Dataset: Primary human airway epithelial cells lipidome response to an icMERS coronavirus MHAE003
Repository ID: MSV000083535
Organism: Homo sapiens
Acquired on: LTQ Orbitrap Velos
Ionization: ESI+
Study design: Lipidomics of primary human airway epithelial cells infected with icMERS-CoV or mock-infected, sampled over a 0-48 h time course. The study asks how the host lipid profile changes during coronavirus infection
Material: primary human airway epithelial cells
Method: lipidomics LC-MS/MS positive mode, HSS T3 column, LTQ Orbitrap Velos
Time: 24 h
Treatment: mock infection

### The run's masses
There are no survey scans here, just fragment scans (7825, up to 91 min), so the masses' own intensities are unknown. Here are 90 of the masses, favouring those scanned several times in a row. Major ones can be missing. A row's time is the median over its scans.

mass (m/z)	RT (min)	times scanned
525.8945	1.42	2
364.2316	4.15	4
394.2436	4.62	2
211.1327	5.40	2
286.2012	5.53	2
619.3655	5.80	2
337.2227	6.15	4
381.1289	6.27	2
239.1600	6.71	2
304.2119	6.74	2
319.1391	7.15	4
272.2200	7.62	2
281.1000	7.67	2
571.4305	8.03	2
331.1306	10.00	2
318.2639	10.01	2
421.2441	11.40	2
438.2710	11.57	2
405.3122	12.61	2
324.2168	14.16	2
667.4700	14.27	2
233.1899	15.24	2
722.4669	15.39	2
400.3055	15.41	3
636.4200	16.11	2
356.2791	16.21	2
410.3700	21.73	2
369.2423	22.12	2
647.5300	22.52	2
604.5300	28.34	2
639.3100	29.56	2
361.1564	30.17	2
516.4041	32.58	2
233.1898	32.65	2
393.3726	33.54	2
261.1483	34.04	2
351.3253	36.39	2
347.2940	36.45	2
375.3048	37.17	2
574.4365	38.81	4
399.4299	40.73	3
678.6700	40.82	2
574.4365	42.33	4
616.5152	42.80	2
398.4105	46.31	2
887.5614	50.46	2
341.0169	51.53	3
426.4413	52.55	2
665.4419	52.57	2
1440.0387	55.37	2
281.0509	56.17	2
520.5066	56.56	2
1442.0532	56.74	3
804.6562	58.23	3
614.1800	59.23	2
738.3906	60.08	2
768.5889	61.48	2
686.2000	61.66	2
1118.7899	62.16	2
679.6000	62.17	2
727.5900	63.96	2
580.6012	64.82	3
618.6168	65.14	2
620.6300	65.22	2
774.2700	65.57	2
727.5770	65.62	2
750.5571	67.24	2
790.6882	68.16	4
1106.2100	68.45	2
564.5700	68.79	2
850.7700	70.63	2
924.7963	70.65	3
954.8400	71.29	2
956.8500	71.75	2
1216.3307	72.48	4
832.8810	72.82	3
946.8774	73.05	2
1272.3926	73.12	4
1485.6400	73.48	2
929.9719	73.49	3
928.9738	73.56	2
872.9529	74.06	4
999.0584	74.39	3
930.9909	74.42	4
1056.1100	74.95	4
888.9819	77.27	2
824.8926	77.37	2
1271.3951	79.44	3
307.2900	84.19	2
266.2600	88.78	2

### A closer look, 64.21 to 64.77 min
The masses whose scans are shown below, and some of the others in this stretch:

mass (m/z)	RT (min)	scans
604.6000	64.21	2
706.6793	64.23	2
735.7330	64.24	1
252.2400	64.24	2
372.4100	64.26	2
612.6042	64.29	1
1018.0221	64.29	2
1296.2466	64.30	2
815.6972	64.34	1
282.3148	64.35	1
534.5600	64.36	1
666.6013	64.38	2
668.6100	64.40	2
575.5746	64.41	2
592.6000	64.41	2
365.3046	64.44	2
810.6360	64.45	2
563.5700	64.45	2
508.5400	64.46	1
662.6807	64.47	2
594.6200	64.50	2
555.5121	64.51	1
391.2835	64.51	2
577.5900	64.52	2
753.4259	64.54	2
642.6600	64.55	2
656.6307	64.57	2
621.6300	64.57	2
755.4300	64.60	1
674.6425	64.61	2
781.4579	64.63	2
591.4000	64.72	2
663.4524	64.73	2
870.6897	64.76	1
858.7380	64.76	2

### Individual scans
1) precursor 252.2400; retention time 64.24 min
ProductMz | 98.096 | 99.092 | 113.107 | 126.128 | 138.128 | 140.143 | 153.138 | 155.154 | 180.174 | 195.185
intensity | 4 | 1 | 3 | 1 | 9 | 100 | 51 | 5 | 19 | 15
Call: C15H30N3+; most likely C15H29N3 as [M+H]+. No structure assigned.
Annotated peaks: 195.185 = C12H23N2+ (loss of C3H7N); 180.174 = C12H22N+ (loss of C3H8N2); 155.154 = C9H19N2+ (loss of C6H11N); 153.138 = C9H17N2+ (loss of C6H13N); 140.143 = C9H18N+; 138.128 = C9H16N+; 98.096 = C6H12N+

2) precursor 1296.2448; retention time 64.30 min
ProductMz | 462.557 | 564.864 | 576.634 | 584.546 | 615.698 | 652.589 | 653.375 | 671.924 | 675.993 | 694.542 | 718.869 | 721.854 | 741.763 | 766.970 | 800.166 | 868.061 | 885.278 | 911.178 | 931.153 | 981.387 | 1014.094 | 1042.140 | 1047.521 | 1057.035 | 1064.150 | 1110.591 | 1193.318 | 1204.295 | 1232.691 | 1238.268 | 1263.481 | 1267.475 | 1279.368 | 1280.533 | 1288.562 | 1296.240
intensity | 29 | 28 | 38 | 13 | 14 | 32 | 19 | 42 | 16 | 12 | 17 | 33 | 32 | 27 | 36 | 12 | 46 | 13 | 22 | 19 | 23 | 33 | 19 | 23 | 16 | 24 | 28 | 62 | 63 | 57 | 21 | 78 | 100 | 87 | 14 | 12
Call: Best ion formula, uncertain: C84H163N2O6+. Another ion of the same compound would help confirm this. Much of the strong signal is not assigned to this ion.

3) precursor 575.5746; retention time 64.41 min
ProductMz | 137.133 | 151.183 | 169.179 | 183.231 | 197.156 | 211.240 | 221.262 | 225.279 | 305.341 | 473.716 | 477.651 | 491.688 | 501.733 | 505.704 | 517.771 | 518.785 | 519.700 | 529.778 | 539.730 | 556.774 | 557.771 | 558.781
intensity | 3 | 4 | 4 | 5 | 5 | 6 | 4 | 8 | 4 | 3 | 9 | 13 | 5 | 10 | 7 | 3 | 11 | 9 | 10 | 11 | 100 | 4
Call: The ion is C39H75O2+. Another ion of the same compound would help confirm this. Much of the strong signal is not assigned to this ion.

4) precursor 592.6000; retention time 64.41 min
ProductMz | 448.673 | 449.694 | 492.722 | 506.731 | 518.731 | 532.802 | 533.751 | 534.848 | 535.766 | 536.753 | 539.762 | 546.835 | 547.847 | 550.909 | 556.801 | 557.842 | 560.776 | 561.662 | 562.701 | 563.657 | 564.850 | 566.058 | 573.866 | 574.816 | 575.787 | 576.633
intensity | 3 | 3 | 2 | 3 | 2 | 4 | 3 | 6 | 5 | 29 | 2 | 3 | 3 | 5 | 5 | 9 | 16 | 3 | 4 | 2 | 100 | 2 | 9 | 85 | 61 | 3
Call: The ion is C39H78NO2+. A better scan would help confirm this.

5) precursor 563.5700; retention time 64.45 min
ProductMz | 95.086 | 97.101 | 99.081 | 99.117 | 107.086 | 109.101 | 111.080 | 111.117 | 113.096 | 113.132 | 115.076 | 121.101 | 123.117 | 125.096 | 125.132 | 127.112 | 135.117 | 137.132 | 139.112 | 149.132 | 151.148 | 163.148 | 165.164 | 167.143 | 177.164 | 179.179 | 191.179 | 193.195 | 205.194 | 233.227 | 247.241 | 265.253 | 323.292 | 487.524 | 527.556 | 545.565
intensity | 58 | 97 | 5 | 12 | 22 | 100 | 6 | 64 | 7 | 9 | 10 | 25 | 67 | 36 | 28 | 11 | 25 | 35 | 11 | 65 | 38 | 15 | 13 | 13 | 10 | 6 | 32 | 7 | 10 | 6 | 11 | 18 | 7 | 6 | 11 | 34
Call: C38H75O2+; most likely C38H74O2 as [M+H]+. No structure assigned.
Annotated peaks: 545.565 = C38H73O+ (loss of H2O); 527.556 = C38H71+ (loss of 2 H2O); 487.524 = C35H67+ (loss of C3H8O2); 265.253 = C18H33O+; 247.241 = C18H31+; 233.227 = C17H29+; 205.194 = C15H25+; 193.195 = C14H25+; 191.179 = C14H23+; 179.179 = C13H23+; 177.164 = C13H21+; 167.143 = C11H19O+; 165.164 = C12H21+; 163.148 = C12H19+; 151.148 = C11H19+; 149.132 = C11H17+; 139.112 = C9H15O+; 137.132 = C10H17+; 135.117 = C10H15+; 127.112 = C8H15O+; 125.132 = C9H17+; 125.096 = C8H13O+; 123.117 = C9H15+; 121.101 = C9H13+; 115.076 = C6H11O2+; 113.132 = C8H17+; 113.096 = C7H13O+; 111.117 = C8H15+; 111.080 = C7H11O+; 109.101 = C8H13+; 107.086 = C8H11+; 99.117 = C7H15+; 99.081 = C6H11O+; 97.101 = C7H13+; 95.086 = C7H11+

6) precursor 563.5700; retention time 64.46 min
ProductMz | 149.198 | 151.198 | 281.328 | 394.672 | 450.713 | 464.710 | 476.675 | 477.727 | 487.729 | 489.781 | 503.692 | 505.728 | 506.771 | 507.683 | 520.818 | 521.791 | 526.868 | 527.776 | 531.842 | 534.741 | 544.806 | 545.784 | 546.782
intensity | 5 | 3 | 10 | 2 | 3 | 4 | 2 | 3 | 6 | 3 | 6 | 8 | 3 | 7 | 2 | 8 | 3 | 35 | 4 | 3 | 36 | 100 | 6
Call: The ion is C38H75O2+. A better scan would help confirm this.

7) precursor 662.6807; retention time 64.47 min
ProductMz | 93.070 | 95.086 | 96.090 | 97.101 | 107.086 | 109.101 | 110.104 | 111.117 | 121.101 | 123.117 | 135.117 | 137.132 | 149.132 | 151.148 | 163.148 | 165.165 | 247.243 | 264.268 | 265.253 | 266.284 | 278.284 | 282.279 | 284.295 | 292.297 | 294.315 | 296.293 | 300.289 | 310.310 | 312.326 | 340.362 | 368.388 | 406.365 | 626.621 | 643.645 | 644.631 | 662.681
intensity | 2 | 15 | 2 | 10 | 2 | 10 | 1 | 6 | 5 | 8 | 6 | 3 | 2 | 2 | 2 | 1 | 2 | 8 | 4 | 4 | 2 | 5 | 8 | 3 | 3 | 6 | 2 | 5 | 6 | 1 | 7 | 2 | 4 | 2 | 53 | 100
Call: Likely inorganic or metal-containing ion. A better scan would help confirm this.

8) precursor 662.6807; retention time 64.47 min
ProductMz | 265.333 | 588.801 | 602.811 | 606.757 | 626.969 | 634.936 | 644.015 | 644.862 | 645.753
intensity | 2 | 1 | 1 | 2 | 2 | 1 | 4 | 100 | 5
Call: Likely inorganic or metal-containing ion. A better scan would help confirm this.

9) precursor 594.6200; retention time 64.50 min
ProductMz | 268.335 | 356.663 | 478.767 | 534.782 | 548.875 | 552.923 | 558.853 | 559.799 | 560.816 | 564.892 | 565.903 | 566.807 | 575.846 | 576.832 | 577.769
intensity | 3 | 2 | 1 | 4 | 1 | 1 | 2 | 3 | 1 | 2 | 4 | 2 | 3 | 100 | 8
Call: Likely inorganic or metal-containing ion.

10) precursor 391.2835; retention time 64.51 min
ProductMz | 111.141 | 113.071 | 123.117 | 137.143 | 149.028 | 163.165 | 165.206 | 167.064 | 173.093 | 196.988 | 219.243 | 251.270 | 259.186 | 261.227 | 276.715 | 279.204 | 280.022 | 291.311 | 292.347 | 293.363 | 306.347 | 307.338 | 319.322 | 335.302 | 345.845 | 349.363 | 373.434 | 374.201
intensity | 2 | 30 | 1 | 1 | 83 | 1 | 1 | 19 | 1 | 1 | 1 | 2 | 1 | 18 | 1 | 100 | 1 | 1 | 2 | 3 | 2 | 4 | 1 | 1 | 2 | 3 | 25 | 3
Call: Best ion formula, uncertain: C24H39O4+. Much of the strong signal is not assigned to this ion.

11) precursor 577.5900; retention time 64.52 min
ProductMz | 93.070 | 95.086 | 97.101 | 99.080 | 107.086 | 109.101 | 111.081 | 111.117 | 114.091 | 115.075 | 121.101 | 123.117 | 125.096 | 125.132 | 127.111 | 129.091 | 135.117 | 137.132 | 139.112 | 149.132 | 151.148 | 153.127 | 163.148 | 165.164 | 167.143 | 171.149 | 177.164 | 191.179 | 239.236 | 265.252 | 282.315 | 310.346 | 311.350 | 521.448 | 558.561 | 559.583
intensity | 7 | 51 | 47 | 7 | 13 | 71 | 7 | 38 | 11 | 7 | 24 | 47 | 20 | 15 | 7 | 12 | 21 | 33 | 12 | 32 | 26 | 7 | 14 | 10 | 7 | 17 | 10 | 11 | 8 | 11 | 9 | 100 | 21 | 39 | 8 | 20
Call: C39H77O2+; most likely C39H76O2 as [M+H]+. No structure assigned.
Annotated peaks: 559.583 = C39H75O+ (loss of H2O); 265.252 = C18H33O+; 239.236 = C16H31O+; 191.179 = C14H23+; 177.164 = C13H21+; 167.143 = C11H19O+; 165.164 = C12H21+; 163.148 = C12H19+; 153.127 = C10H17O+; 151.148 = C11H19+; 149.132 = C11H17+; 139.112 = C9H15O+; 137.132 = C10H17+; 135.117 = C10H15+; 129.091 = C7H13O2+; 127.111 = C8H15O+; 125.132 = C9H17+; 125.096 = C8H13O+; 123.117 = C9H15+; 121.101 = C9H13+; 115.075 = C6H11O2+; 111.117 = C8H15+; 111.081 = C7H11O+; 109.101 = C8H13+; 107.086 = C8H11+; 99.080 = C6H11O+; 97.101 = C7H13+; 95.086 = C7H11+; 93.070 = C7H9+

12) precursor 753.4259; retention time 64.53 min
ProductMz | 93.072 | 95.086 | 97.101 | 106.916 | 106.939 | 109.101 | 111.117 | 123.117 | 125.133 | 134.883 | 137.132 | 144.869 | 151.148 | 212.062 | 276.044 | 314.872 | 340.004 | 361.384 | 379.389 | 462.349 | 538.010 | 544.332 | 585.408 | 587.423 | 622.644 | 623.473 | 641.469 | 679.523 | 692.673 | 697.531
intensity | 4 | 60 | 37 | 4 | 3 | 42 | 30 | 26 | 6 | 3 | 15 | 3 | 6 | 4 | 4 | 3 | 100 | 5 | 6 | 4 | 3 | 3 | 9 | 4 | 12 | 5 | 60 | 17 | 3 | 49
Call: Low-mass fragments fit 151.148 C11H19+, 137.132 C10H17+, 125.133 C9H17+, 123.117 C9H15+, 111.117 C8H15+, 109.101 C8H13+, 97.101 C7H13+, 95.086 C7H11+.

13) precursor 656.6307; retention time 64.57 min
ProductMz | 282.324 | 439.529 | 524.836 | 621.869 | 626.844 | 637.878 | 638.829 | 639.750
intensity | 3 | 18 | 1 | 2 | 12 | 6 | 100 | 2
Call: Best ion formula, uncertain: C44H82NO2+. A better scan would help confirm this. Much of the strong signal is not assigned to this ion.

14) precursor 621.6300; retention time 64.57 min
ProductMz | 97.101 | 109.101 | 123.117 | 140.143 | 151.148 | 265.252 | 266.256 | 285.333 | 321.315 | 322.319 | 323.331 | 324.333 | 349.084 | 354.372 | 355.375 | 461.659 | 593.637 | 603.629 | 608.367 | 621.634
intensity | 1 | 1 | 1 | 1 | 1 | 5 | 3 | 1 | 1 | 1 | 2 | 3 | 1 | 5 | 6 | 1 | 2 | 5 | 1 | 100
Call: Mass differences fit CO to 593.637. Low-mass fragments fit 151.148 C11H19+, 140.143 C9H18N+, 123.117 C9H15+, 109.101 C8H13+, 97.101 C7H13+.

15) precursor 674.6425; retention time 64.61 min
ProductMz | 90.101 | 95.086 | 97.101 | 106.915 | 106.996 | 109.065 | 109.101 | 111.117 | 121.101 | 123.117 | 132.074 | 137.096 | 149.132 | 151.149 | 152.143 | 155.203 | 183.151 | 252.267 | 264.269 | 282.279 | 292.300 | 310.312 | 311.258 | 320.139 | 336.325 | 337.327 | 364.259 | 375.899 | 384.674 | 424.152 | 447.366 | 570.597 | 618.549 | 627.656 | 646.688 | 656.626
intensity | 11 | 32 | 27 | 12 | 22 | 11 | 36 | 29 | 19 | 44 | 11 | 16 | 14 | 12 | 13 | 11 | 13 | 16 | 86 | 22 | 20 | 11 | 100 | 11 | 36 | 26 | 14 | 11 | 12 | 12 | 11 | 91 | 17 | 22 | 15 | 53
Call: Cer 18:1;O2/26:2, C44H83NO3, [M+H]+; ceramide by its class-specific fragments.
Annotated peaks: 570.597 = C40H76N+; 336.325 = C22H42NO+; 311.258 = C19H35O3+; 310.312 = C20H40NO+; 292.300 = C20H38N+; 282.279 = C18H36NO+; 264.269 = C18H34N+; 252.267 = C17H34N+; 152.143 = C10H18N+; 151.149 = C11H19+; 149.132 = C11H17+; 137.096 = C9H13O+; 123.117 = C9H15+; 121.101 = C9H13+; 111.117 = C8H15+; 109.101 = C8H13+; 109.065 = C7H9O+; 97.101 = C7H13+; 95.086 = C7H11+

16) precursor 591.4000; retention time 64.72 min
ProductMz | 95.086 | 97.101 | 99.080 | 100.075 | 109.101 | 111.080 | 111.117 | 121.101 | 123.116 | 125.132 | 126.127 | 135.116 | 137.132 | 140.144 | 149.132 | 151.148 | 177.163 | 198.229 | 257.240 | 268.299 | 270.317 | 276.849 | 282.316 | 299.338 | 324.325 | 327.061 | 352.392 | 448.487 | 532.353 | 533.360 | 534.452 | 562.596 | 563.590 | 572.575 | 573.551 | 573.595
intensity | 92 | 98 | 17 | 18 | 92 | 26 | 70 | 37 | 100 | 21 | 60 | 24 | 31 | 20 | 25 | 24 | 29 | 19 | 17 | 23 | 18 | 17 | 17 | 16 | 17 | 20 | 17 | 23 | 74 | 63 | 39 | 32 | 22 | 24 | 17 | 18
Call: Best ion formula, uncertain: C31H60O8P+. Likely class: Glycerophospholipids.
Annotated peaks: 533.360 = C28H54O7P+ (loss of C3H6O); 177.163 = C13H21+; 151.148 = C11H19+; 149.132 = C11H17+; 137.132 = C10H17+; 135.116 = C10H15+; 125.132 = C9H17+; 123.116 = C9H15+; 121.101 = C9H13+; 111.117 = C8H15+; 111.080 = C7H11O+; 109.101 = C8H13+; 99.080 = C6H11O+; 97.101 = C7H13+; 95.086 = C7H11+

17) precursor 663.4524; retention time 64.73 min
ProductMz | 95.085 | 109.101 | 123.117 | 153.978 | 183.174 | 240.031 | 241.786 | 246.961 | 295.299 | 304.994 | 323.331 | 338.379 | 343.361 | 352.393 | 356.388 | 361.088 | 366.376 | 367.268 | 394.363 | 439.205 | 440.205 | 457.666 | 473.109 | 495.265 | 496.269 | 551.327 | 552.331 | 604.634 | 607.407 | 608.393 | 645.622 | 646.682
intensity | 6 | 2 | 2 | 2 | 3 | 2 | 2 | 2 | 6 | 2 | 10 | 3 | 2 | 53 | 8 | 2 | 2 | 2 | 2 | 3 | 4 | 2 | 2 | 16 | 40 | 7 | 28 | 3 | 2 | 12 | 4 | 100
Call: The ion is C42H64O4P+. A better scan would help confirm this. Much of the strong signal is not assigned to this ion.

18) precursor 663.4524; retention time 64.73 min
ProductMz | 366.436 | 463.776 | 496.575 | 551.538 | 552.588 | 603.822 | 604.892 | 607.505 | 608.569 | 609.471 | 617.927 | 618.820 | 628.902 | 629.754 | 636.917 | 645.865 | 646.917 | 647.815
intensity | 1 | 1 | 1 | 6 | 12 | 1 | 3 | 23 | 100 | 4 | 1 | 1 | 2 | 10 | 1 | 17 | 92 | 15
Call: The ion is C42H64O4P+. A better scan would help confirm this. Much of the strong signal is not assigned to this ion.

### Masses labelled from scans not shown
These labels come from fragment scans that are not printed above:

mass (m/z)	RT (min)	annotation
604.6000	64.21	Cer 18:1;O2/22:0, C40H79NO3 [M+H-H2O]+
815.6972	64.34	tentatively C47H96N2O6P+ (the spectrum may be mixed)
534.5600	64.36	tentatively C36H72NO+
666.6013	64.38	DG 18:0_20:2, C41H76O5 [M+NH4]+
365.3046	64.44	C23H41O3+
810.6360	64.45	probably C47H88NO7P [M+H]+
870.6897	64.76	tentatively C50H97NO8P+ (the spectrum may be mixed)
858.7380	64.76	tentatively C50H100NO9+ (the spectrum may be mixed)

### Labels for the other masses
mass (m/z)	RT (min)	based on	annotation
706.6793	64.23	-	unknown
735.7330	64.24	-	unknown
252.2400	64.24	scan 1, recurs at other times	probably C15H29N3 [M+H]+ (perhaps background, or a peak's tail)
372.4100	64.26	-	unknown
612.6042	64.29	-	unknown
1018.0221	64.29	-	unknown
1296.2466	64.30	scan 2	tentatively C84H163N2O6+ (the spectrum may be mixed)
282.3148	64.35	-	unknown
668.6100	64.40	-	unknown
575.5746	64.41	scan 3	probably C39H75O2+ (the spectrum may be mixed)
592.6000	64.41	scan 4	probably C39H78NO2+
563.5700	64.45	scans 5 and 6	probably C38H74O2 [M+H]+
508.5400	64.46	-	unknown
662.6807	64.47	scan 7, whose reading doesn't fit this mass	unknown
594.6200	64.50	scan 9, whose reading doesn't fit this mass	unknown
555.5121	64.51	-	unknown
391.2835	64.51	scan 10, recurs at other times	tentatively C24H39O4+ (the spectrum may be mixed) (perhaps background, or a peak's tail)
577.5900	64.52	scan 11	probably C39H76O2 [M+H]+
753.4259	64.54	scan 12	unknown
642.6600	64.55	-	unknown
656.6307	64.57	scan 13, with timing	probably [M+H-H2O]+ of the molecule that gives 674.6425 (Cer 18:1;O2/26:2)
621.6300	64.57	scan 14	unknown
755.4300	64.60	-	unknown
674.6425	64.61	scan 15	Cer 18:1;O2/26:2, C44H83NO3 [M+H]+
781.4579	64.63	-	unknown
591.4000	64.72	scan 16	tentatively C31H60O8P+
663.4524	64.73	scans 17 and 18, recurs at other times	probably C42H64O4P+ (the spectrum may be mixed) (perhaps background, or a peak's tail)

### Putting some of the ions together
- At 64.61 min, 2 masses probably come from one molecule, Cer 18:1;O2/26:2 (C44H83NO3): 674.6425 [M+H]+ and 656.6307 [M+H-H2O]+.